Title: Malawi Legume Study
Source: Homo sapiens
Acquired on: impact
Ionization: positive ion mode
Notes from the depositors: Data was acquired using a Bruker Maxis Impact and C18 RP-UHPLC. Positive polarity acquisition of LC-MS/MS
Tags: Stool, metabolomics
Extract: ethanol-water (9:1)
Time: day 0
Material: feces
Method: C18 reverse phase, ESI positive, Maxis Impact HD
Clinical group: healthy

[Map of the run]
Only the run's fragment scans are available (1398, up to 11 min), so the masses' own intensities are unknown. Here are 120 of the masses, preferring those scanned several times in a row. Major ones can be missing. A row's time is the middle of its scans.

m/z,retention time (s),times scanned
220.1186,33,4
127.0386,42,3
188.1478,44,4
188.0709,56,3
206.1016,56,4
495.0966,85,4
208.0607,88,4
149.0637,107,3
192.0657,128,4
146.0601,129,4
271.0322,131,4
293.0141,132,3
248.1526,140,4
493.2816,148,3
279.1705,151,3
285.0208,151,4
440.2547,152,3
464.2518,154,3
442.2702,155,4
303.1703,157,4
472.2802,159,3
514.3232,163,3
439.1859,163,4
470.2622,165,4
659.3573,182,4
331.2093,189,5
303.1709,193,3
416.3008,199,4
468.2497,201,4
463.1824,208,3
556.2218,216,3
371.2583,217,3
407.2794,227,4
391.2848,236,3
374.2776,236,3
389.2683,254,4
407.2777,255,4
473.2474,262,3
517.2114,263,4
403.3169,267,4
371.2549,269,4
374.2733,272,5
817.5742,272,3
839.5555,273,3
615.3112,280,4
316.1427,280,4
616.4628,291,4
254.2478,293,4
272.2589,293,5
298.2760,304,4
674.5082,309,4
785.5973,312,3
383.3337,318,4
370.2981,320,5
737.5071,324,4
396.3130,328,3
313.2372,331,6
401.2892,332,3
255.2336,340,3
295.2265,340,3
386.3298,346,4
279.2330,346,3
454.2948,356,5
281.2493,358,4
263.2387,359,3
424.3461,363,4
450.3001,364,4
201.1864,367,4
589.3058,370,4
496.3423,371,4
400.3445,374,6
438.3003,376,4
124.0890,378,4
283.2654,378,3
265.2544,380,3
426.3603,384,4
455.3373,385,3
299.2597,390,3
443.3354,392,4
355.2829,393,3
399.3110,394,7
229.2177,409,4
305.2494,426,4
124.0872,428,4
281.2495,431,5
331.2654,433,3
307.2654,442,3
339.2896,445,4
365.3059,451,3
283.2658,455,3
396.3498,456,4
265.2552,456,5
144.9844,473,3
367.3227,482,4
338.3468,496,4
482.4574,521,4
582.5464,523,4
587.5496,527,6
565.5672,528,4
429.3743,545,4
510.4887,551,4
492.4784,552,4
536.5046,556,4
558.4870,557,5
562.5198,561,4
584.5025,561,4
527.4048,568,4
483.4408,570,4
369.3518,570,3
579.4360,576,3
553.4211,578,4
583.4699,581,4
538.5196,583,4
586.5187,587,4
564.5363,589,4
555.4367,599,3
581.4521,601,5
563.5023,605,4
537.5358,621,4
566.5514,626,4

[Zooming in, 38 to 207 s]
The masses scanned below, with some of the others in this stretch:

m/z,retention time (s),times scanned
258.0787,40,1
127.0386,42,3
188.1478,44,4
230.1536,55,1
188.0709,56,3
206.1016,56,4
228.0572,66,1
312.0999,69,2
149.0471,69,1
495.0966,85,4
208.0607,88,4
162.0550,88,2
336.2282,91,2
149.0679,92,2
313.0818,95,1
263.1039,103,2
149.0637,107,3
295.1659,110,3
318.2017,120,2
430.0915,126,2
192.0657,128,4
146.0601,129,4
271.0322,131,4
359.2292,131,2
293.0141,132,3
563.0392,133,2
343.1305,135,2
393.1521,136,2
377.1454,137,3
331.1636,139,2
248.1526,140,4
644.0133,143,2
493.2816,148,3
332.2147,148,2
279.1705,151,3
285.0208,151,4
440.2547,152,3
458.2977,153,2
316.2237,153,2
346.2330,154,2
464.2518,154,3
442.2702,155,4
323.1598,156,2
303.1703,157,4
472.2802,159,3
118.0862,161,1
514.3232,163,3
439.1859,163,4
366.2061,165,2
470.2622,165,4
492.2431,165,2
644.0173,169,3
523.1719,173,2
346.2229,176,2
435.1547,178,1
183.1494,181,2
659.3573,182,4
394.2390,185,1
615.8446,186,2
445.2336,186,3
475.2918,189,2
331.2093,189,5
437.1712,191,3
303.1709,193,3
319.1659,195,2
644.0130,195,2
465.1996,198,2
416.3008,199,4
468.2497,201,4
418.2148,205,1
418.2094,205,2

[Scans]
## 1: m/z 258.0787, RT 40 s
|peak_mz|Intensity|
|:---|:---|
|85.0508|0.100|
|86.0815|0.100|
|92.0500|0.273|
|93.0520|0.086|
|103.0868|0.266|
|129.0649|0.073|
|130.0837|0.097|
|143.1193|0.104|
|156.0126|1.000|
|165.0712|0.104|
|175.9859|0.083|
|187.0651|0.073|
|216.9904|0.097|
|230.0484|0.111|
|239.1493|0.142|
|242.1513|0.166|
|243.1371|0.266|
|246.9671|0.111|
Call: Precursor loses C2H4 to 230.0484. No confident formula. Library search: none.

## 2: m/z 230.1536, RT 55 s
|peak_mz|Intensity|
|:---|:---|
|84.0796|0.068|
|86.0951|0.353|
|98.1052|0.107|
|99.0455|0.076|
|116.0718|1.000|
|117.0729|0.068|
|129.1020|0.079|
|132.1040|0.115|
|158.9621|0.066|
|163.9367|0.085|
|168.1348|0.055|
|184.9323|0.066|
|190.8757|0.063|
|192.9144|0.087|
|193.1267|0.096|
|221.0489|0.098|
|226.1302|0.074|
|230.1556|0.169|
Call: Low-mass fragments fit 116.0718 C5H10NO2+, 86.0951 C5H12N+, 84.0796 C5H10N+. Commonly read as 86.0951 (leucine or isoleucine immonium), though other structures fit. No confident formula. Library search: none.

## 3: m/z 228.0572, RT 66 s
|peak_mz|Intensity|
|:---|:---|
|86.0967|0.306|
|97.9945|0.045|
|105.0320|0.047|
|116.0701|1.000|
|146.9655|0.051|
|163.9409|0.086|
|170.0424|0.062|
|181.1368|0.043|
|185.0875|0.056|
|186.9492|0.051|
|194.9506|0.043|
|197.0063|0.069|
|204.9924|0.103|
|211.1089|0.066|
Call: No confident formula. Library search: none.

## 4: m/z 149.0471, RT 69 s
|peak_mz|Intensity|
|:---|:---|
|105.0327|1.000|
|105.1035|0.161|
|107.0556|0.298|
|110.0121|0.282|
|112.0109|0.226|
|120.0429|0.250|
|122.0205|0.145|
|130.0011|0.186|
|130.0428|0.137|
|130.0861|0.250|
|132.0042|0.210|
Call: Best ion formula, uncertain: C6H5N4O+. This scan alone may not settle the call.

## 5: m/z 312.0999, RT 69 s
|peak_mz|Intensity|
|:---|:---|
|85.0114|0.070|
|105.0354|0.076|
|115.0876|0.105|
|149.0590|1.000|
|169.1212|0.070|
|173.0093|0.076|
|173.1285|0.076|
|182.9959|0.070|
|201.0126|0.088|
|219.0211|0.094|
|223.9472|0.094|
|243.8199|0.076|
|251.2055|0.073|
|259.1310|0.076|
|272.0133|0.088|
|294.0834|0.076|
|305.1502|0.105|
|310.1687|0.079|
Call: Best ion formula, uncertain: C13H18N3O4S+. This scan alone may not settle the call. (p = 0.65).
Peak formulas, by exact mass: 85.0114: C4H5S+ | 115.0876: C5H11N2O+ (loss of C8H7NO3S) | 219.0211: C10H7N2O2S+

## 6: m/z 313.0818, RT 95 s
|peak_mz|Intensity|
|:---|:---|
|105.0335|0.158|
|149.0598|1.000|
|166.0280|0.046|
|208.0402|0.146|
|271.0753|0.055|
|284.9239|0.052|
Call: Formula candidates: C16H13N2O5+ 0.21. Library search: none.

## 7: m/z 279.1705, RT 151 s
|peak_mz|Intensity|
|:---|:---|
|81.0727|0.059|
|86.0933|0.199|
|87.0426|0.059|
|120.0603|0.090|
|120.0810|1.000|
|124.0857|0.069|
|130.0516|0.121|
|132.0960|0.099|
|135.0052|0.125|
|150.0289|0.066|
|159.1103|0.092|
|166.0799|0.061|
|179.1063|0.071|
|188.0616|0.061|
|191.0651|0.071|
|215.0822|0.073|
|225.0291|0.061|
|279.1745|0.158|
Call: C15H23N2O3+; most likely C15H22N2O3 as [M+H]+. No structure assigned. (p = 0.79). Likely class: Carboxylic acids and derivatives.
Peak formulas, by exact mass: 87.0426: C4H7O2+ (loss of C11H16N2O) | 120.0810: C8H10N+ (loss of C7H13NO3) | 130.0516: C5H8NO3+ (loss of C10H15N) | 179.1063: C11H15O2+ (loss of C4H8N2O) | 279.1745: C15H23N2O3+ precursor

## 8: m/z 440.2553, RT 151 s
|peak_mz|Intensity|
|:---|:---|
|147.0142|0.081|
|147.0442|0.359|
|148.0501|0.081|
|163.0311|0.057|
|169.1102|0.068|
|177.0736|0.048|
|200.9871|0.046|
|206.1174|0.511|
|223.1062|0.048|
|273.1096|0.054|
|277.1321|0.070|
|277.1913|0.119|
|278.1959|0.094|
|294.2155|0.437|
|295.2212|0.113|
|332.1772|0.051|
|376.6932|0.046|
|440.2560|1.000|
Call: C25H34N3O4+; most likely C25H33N3O4 as [M+H]+. No structure assigned. (p = 0.80).
Peak formulas, by exact mass: 147.0442: C9H7O2+ | 206.1174: C12H16NO2+ | 223.1062: C11H15N2O3+ | 277.1913: C16H25N2O2+ (loss of C9H9NO2) | 294.2155: C16H28N3O2+ (loss of C9H6O2) | 440.2560: C25H34N3O4+ precursor
Chance of each structure for C25H33N3O4 [M+H]+: 16% O=C(C=Cc1ccc(O)cc1)NCCCCNCCCNC(=O)CCc1ccc(O)cc1 (in silico) | 84% something else

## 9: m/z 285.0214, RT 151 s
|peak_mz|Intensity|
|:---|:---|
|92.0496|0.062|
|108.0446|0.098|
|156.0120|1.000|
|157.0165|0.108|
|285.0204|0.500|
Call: Likely Sulfachloropyridazine, Nc1ccc(S(=O)(=O)Nc2ccc(Cl)nn2)cc1 (C10H9ClN4O2S, [M+H]+). (p = 0.72). Likely class: Benzene and substituted derivatives.
Peak formulas, by exact mass: 92.0496: C6H6N+ from *c1ccc(N)cc1 | 108.0446: C6H6NO+ (loss of C4H4ClN3OS) | 156.0120: C6H6NO2S+ from *S(=O)(=O)c1ccc(N)cc1 | 285.0204: C10H10ClN4O2S+ precursor
Chance of each structure for C10H9ClN4O2S [M+H]+: 72% Sulfachloropyridazine, Nc1ccc(S(=O)(=O)Nc2ccc(Cl)nn2)cc1 | 9% Sulfaclozine, Nc1ccc(S(=O)(=O)Nc2cncc(Cl)n2)cc1 | 19% something else

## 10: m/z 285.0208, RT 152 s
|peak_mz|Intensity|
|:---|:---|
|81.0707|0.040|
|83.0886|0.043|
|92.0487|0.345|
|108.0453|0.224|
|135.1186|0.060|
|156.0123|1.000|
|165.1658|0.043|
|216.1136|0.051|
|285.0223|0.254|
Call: Likely Sulfachloropyridazine, Nc1ccc(S(=O)(=O)Nc2ccc(Cl)nn2)cc1 (C10H9ClN4O2S, [M+H]+). (p = 0.86).
Peak formulas, by exact mass: 81.0707: C6H9+ | 92.0487: C6H6N+ from *c1ccc(N)cc1 | 108.0453: C6H6NO+ (loss of C4H4ClN3OS) | 156.0123: C6H6NO2S+ from *S(=O)(=O)c1ccc(N)cc1 | 285.0223: C10H10ClN4O2S+ precursor
Chance of each structure for C10H9ClN4O2S [M+H]+: 86% Sulfachloropyridazine, Nc1ccc(S(=O)(=O)Nc2ccc(Cl)nn2)cc1 | 4% Sulfaclozine, Nc1ccc(S(=O)(=O)Nc2cncc(Cl)n2)cc1 | 10% something else

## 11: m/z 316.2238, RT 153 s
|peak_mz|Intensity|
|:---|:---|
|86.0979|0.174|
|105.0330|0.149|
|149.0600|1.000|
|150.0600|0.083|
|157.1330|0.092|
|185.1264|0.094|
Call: C15H30N3O4+; most likely C15H29N3O4 as [M+H]+. No structure assigned. This scan alone may not settle the call. (p = 0.89).
Peak formulas, by exact mass: 86.0979: C5H12N+ | 105.0330: C7H5O+ | 149.0600: C9H9O2+ | 157.1330: C8H17N2O+ (loss of C7H13NO3)
Chance of each structure for C15H29N3O4 [M+H]+: 10% Ala-Leu-Leu, CC(C)CC(NC(=O)C(CC(C)C)NC(=O)C(C)N)C(=O)O | 4% Ala-Leu-Ile, CCC(C)C(NC(=O)C(CC(C)C)NC(=O)C(C)N)C(=O)O | 3% Ala-Ile-Ile, CCC(C)C(NC(=O)C(NC(=O)C(C)N)C(C)CC)C(=O)O | 3% Ala-Ile-Leu, CCC(C)C(NC(=O)C(C)N)C(=O)NC(CC(C)C)C(=O)O | 80% something else

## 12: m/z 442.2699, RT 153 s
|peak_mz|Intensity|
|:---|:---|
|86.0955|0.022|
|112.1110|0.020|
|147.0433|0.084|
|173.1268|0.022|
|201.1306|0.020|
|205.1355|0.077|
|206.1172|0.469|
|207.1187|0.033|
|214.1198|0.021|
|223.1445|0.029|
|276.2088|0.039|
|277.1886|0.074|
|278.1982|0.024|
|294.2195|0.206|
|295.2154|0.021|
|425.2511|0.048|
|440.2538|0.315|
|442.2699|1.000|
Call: Best ion formula, uncertain: C25H36N3O4+. This scan alone may not settle the call. (p = 0.79).
Peak formulas, by exact mass: 86.0955: C5H12N+ | 112.1110: C7H14N+ | 201.1306: C14H17O+ | 205.1355: C12H17N2O+ | 206.1172: C12H16NO2+ | 214.1198: C9H16N3O3+ | 223.1445: C12H19N2O2+ | 276.2088: C16H26N3O+ (loss of C9H10O3) | 442.2699: C25H36N3O4+ precursor

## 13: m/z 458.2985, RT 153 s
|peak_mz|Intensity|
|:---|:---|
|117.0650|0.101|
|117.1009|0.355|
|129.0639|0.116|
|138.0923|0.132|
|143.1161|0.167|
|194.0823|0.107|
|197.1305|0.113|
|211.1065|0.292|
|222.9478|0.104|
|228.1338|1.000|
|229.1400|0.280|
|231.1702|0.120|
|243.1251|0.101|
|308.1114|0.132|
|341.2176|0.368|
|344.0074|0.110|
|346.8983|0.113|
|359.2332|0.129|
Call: Best ion formula, uncertain: C21H40N5O6+. This scan alone may not settle the call. (p = 0.76).
Peak formulas, by exact mass: 138.0923: C8H12NO+ | 194.0823: C10H12NO3+ | 197.1305: C10H17N2O2+ | 231.1702: C11H23N2O3+ | 341.2176: C16H29N4O4+ (loss of C5H11NO2)

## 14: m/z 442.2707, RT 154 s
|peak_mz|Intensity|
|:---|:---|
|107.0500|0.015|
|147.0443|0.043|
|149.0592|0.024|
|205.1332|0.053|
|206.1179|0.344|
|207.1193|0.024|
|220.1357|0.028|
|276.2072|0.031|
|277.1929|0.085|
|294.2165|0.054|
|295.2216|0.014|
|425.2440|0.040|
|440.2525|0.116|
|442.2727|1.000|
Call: C25H36N3O4+; most likely C25H35N3O4 as [M+H]+. No structure assigned. (p = 0.84). Likely class: Phenols.
Peak formulas, by exact mass: 107.0500: C7H7O+ | 147.0443: C9H7O2+ | 149.0592: C9H9O2+ | 205.1332: C12H17N2O+ | 206.1179: C12H16NO2+ | 220.1357: C13H18NO2+ | 276.2072: C16H26N3O+ (loss of C9H10O3) | 294.2165: C16H28N3O2+ (loss of C9H8O2) | 425.2440: C25H33N2O4+ (loss of NH3) | 442.2727: C25H36N3O4+ precursor
Chance of each structure for C25H35N3O4 [M+H]+: 11% NCCCCN(CCCNC(=O)CCc1ccc(O)cc1)C(=O)CCc1ccc(O)cc1 (in silico) | 5% O=C(CCc1ccc(O)cc1)NCCCCNCCCNC(=O)CCc1ccc(O)cc1 (in silico) | 84% something else

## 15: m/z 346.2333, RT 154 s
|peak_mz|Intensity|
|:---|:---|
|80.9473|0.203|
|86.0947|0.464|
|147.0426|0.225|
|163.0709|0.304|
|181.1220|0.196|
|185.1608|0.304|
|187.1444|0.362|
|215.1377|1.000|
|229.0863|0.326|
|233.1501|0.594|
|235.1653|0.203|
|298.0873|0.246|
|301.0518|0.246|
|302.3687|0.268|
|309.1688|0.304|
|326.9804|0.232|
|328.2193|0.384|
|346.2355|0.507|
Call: Composition C16H32N3O5+; not identified further. This scan alone may not settle the call.

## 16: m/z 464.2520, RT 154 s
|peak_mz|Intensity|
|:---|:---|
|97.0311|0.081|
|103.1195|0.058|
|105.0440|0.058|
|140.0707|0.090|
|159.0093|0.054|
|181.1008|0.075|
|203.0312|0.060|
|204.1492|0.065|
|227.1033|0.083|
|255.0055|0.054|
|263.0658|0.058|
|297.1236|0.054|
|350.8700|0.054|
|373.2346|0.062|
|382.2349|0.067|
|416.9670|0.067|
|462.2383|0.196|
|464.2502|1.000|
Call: Elutes with scan 14, and together they fit one molecule, C25H35N3O4, as [M+H]+ there and [M+Na]+ here. So this ion is probably C25H35N3NaO4+.
Peak formulas, by exact mass: 203.0312: C9H8NaO4+ | 263.0658: C15H12NaO3+ | 464.2502: C25H35N3NaO4+ precursor

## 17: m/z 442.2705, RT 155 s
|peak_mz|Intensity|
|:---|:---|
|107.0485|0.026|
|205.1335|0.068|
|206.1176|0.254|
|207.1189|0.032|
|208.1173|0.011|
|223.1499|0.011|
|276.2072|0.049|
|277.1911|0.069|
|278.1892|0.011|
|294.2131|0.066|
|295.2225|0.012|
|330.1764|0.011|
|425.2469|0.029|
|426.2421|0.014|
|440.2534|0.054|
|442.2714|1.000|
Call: C25H36N3O4+; most likely C25H35N3O4 as [M+H]+. No structure assigned. (p = 0.85). Likely class: Phenols.
Peak formulas, by exact mass: 107.0485: C7H7O+ | 205.1335: C12H17N2O+ | 206.1176: C12H16NO2+ | 223.1499: C17H19+ | 276.2072: C16H26N3O+ (loss of C9H10O3) | 277.1911: C16H25N2O2+ (loss of C9H11NO2) | 425.2469: C25H33N2O4+ (loss of NH3) | 426.2421: C24H32N3O4+ (loss of CH4) | 442.2714: C25H36N3O4+ precursor
Chance of each structure for C25H35N3O4 [M+H]+: 11% NCCCCN(CCCNC(=O)CCc1ccc(O)cc1)C(=O)CCc1ccc(O)cc1 (in silico) | 5% O=C(CCc1ccc(O)cc1)NCCCCNCCCNC(=O)CCc1ccc(O)cc1 (in silico) | 84% something else

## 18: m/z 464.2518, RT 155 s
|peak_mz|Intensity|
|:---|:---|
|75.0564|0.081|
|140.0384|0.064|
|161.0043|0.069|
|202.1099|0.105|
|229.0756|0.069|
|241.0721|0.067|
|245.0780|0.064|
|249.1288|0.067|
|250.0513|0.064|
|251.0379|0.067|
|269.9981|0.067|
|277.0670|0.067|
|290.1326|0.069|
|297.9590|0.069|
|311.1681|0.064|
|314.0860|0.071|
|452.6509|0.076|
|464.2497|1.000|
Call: Appears at about the same time as scan 14, and the two masses fit one molecule, C25H35N3O4, as [M+H]+ there and [M+Na]+ here. The ion is then C25H35N3NaO4+.
Peak formulas, by exact mass: 75.0564: C2H7N2O+ | 202.1099: C9H16NO4+ | 245.0780: C12H14NaO4+ | 464.2497: C25H35N3NaO4+ precursor

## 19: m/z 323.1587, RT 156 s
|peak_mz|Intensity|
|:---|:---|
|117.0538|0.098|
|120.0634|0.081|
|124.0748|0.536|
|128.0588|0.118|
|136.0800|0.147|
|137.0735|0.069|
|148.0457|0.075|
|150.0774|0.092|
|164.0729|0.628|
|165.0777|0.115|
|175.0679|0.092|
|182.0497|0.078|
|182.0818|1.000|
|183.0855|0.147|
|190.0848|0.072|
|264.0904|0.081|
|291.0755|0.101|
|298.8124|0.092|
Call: Best ion formula, uncertain: C16H23N2O5+. (p = 0.51).
Peak formulas, by exact mass: 117.0538: C5H9O3+ | 124.0748: C7H10NO+ (loss of C9H13NO4) | 150.0774: C5H12NO4+ (loss of C11H11NO) | 164.0729: C9H10NO2+ (loss of C7H13NO3) | 182.0818: C9H12NO3+ (loss of C7H11NO2) | 264.0904: C13H14NO5+ (loss of C3H9N)

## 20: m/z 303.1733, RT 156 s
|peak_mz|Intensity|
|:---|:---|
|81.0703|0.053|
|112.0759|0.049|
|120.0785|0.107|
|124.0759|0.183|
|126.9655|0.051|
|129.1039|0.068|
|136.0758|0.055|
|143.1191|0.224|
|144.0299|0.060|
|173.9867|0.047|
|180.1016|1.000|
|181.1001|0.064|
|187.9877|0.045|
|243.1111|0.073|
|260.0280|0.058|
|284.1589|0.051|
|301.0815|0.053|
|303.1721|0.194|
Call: C17H23N2O3+; most likely C17H22N2O3 as [M+H]+. No structure assigned. This scan alone may not settle the call. (p = 0.80).
Peak formulas, by exact mass: 81.0703: C6H9+ | 112.0759: C6H10NO+ (loss of C11H13NO2) | 124.0759: C7H10NO+ (loss of C10H13NO2) | 129.1039: C6H13N2O+ (loss of C11H10O2) | 136.0758: C8H10NO+ (loss of C9H13NO2) | 143.1191: C7H15N2O+ (loss of C10H8O2) | 180.1016: C10H14NO2+ (loss of C7H9NO) | 181.1001: C14H13+ (loss of C3H10N2O3) | 243.1111: C14H15N2O2+ (loss of C3H8O) | 303.1721: C17H23N2O3+ precursor

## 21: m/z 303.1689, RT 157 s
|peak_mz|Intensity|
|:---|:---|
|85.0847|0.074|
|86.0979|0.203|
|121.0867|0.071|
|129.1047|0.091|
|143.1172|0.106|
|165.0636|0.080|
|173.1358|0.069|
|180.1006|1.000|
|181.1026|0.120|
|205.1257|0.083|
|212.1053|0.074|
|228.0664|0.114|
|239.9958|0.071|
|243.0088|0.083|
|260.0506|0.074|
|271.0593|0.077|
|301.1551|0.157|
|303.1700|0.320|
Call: C17H23N2O3+; most likely C17H22N2O3 as [M+H]+. No structure assigned. This scan alone may not settle the call. (p = 0.73).
Peak formulas, by exact mass: 86.0979: C5H12N+ | 121.0867: C5H13O3+ (loss of C12H10N2) | 143.1172: C7H15N2O+ (loss of C10H8O2) | 180.1006: C10H14NO2+ (loss of C7H9NO) | 303.1700: C17H23N2O3+ precursor

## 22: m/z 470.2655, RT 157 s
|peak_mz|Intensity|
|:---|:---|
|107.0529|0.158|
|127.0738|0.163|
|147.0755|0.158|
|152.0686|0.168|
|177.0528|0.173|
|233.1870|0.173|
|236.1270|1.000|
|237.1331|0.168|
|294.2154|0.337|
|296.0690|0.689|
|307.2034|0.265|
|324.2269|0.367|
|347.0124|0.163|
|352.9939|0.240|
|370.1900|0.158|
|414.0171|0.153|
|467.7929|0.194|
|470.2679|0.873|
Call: Best ion formula, uncertain: C26H36N3O5+. This scan alone may not settle the call. (p = 0.78).
Peak formulas, by exact mass: 147.0755: C5H11N2O3+ | 177.0528: C5H9N2O5+ | 233.1870: C11H25N2O3+ | 324.2269: C17H30N3O3+ (loss of C9H6O2)

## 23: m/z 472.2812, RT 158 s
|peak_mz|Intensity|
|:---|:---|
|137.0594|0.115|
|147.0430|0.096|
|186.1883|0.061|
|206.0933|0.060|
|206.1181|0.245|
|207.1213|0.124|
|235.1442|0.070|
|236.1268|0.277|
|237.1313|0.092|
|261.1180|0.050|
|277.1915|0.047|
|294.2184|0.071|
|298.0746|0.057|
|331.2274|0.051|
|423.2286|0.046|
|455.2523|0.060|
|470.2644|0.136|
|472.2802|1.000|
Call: C26H38N3O5+; most likely C26H37N3O5 as [M+H]+. No structure assigned. (p = 0.88). Likely class: Phenols. This scan alone may not settle the call.
Peak formulas, by exact mass: 137.0594: C8H9O2+ | 206.0933: C10H12N3O2+ | 206.1181: C12H16NO2+ | 235.1442: C13H19N2O2+ | 277.1915: C16H25N2O2+ (loss of C10H13NO3) | 294.2184: C16H28N3O2+ (loss of C10H10O3) | 423.2286: C25H31N2O4+ | 455.2523: C26H35N2O5+ (loss of NH3) | 472.2802: C26H38N3O5+ precursor

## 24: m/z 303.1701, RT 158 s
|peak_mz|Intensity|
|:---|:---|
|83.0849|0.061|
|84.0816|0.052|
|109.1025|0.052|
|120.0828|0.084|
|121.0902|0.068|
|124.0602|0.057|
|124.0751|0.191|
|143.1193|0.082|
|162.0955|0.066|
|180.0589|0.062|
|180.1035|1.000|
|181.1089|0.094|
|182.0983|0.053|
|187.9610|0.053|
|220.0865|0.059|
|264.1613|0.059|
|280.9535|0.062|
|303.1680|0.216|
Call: C17H23N2O3+; most likely C17H22N2O3 as [M+H]+. No structure assigned. This scan alone may not settle the call. (p = 0.78).
Peak formulas, by exact mass: 83.0849: C6H11+ | 84.0816: C5H10N+ | 109.1025: C8H13+ (loss of C9H10N2O3) | 120.0828: C8H10N+ (loss of C9H13NO3) | 124.0751: C7H10NO+ (loss of C10H13NO2) | 143.1193: C7H15N2O+ (loss of C10H8O2) | 180.1035: C10H14NO2+ (loss of C7H9NO) | 182.0983: C13H12N+ (loss of C4H11NO3) | 264.1613: C15H22NO3+ (loss of C2HN) | 303.1680: C17H23N2O3+ precursor

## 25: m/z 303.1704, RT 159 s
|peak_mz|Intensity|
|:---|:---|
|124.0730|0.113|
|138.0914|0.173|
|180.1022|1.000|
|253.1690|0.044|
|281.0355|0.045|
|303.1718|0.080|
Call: C17H23N2O3+; most likely C17H22N2O3 as [M+H]+. No structure assigned. This scan alone may not settle the call. (p = 0.81).
Peak formulas, by exact mass: 138.0914: C8H12NO+ (loss of C9H11NO2) | 180.1022: C10H14NO2+ (loss of C7H9NO) | 303.1718: C17H23N2O3+ precursor

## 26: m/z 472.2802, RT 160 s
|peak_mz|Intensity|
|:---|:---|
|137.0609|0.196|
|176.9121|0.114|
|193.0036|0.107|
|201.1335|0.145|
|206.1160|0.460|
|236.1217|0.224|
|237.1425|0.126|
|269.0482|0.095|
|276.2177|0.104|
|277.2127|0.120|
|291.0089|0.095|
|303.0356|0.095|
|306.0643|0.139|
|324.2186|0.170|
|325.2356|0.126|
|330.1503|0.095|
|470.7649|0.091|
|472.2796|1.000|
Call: Best ion formula, uncertain: C26H38N3O5+. This scan alone may not settle the call. (p = 0.71).
Peak formulas, by exact mass: 137.0609: C8H9O2+ | 236.1217: C15H14N3+ | 276.2177: C14H30NO4+ (loss of C12H8N2O) | 277.2127: C13H29N2O4+ (loss of C13H9NO) | 324.2186: C18H30NO4+ (loss of C8H8N2O) | 325.2356: C19H33O4+ (loss of C7H5N3O) | 472.2796: C26H38N3O5+ precursor

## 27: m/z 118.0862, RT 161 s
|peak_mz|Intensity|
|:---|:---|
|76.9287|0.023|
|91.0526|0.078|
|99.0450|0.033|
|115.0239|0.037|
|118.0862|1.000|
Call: Best ion formula, uncertain: C5H12NO2+.

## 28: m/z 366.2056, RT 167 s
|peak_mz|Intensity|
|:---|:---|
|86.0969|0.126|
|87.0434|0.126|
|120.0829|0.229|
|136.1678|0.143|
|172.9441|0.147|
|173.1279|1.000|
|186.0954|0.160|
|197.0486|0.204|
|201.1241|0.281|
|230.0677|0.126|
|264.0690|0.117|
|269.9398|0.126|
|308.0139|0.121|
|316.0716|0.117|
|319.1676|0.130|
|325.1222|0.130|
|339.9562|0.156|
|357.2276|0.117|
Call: Low-mass fragments fit 87.0434 C4H7O2+, 86.0969 C5H12N+. No confident formula. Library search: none.

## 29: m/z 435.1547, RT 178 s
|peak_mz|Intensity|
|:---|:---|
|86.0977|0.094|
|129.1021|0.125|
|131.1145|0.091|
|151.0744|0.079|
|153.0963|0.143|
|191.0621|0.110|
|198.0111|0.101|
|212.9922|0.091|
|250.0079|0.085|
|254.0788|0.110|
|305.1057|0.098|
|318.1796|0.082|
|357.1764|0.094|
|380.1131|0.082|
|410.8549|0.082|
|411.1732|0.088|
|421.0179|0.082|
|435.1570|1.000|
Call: Best ion formula, uncertain: C22H24N2NaO6+. This ion alone may not settle the call. (p = 0.70).
Peak formulas, by exact mass: 86.0977: C5H12N+ | 129.1021: C6H13N2O+ | 191.0621: C13H7N2+ | 254.0788: C13H13NNaO3+ (loss of C9H11NO3) | 435.1570: C22H24N2NaO6+ precursor

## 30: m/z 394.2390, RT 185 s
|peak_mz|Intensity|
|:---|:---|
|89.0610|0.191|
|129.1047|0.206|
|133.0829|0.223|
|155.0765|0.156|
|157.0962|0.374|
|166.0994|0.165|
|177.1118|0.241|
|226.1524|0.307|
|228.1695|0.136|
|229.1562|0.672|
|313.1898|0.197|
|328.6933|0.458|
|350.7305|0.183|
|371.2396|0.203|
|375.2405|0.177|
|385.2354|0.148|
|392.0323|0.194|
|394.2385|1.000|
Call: Low-mass fragments fit 89.0610 C4H9O2+. Commonly read as 89.0610 (polyethylene glycol unit), though other structures fit. No confident formula. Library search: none.

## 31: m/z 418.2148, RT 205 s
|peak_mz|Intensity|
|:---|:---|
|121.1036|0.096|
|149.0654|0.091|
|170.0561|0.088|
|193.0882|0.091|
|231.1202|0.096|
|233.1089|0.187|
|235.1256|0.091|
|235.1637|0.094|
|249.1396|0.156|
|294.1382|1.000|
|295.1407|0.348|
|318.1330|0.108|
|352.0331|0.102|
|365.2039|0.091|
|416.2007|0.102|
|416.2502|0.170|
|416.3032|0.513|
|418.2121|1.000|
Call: C25H28N3O3+; most likely C25H27N3O3 as [M+H]+. No structure assigned. This scan alone may not settle the call. (p = 0.77).
Peak formulas, by exact mass: 170.0561: C6H8N3O3+ | 193.0882: C11H13O3+ | 231.1202: C18H15+ (loss of C7H13N3O3) | 233.1089: C16H13N2+ (loss of C9H15NO3) | 235.1256: C16H15N2+ (loss of C9H13NO3) | 249.1396: C17H17N2+ (loss of C8H11NO3) | 418.2121: C25H28N3O3+ precursor
Chance of each structure: 7% Milveterol, O=CNc1cc(C(O)CNCCc2ccc(NCC(O)c3ccccc3)cc2)ccc1O as [M+H-H2O]+ | 5% CCc1cc(C(=O)OOCc2ccccc2)c(C)nc1-c1ccc2c(ccn2C)c1 as [M+NH4]+ | 88% something else

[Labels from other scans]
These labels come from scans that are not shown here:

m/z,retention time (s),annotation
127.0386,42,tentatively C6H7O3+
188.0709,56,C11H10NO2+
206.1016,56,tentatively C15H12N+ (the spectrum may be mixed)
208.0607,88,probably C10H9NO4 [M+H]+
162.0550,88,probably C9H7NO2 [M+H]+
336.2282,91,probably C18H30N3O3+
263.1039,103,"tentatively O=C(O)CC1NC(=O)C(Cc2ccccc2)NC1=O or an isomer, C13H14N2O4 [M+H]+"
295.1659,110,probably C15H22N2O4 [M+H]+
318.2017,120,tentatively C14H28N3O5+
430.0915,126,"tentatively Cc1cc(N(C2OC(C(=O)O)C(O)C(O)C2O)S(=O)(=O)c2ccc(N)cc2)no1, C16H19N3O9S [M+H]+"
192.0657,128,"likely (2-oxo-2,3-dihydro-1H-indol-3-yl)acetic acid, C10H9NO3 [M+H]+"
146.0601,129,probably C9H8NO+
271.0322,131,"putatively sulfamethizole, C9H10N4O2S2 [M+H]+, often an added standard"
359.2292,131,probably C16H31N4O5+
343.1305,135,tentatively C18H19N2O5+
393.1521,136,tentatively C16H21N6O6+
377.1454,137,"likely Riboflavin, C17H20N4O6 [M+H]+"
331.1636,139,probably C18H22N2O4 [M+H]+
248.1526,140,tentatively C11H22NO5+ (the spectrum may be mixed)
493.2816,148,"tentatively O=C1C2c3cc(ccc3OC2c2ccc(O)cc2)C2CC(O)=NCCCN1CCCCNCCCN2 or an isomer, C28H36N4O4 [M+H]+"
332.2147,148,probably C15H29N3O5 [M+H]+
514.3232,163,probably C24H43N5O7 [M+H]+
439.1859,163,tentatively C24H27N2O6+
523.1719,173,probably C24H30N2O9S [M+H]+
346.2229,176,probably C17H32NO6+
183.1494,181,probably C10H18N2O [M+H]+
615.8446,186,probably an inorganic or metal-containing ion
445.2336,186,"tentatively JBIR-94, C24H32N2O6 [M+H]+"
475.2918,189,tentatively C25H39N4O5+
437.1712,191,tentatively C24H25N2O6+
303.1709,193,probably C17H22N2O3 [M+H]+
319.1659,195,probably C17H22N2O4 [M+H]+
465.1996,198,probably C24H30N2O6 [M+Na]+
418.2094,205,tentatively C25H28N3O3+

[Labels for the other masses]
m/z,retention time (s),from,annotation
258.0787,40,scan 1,unknown
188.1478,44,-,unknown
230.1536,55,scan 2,unknown
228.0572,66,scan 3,unknown
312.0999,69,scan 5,tentatively C13H18N3O4S+
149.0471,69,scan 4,tentatively C6H5N4O+
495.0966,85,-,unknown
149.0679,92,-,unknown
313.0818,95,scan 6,unknown
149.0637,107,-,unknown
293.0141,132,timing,"probably [M+Na]+ of the molecule that gives 271.0322 (putatively sulfamethizole), often an added standard"
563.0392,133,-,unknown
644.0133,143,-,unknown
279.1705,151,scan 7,probably C15H22N2O3 [M+H]+
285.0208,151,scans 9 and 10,"likely Sulfachloropyridazine, C10H9ClN4O2S [M+H]+, often an added standard"
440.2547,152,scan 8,probably C25H33N3O4 [M+H]+
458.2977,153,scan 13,tentatively C21H40N5O6+
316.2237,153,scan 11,probably C15H29N3O4 [M+H]+
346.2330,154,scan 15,probably C16H32N3O5+
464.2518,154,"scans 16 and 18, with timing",probably [M+Na]+ of the molecule that gives 442.2702 (C25H35N3O4)
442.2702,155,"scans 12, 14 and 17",probably C25H35N3O4 [M+H]+
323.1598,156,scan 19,tentatively C16H23N2O5+
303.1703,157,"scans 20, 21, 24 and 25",probably C17H22N2O3 [M+H]+
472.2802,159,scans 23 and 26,probably C26H37N3O5 [M+H]+
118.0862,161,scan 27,tentatively C5H12NO2+
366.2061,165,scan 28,unknown
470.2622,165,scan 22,tentatively C26H36N3O5+
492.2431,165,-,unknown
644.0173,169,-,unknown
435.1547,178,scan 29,tentatively C22H24N2NaO6+
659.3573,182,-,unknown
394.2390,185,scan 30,unknown
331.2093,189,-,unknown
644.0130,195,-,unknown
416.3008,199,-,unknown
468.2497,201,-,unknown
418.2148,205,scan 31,probably C25H27N3O3 [M+H]+

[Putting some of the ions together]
- At 131 s, 2 masses probably come from one molecule, putatively sulfamethizole (C9H10N4O2S2), often an added standard: 271.0322 [M+H]+ and 293.0141 [M+Na]+.
- At 155 s, 2 masses probably come from one molecule, C25H35N3O4: 442.2702 [M+H]+ and 464.2518 [M+Na]+.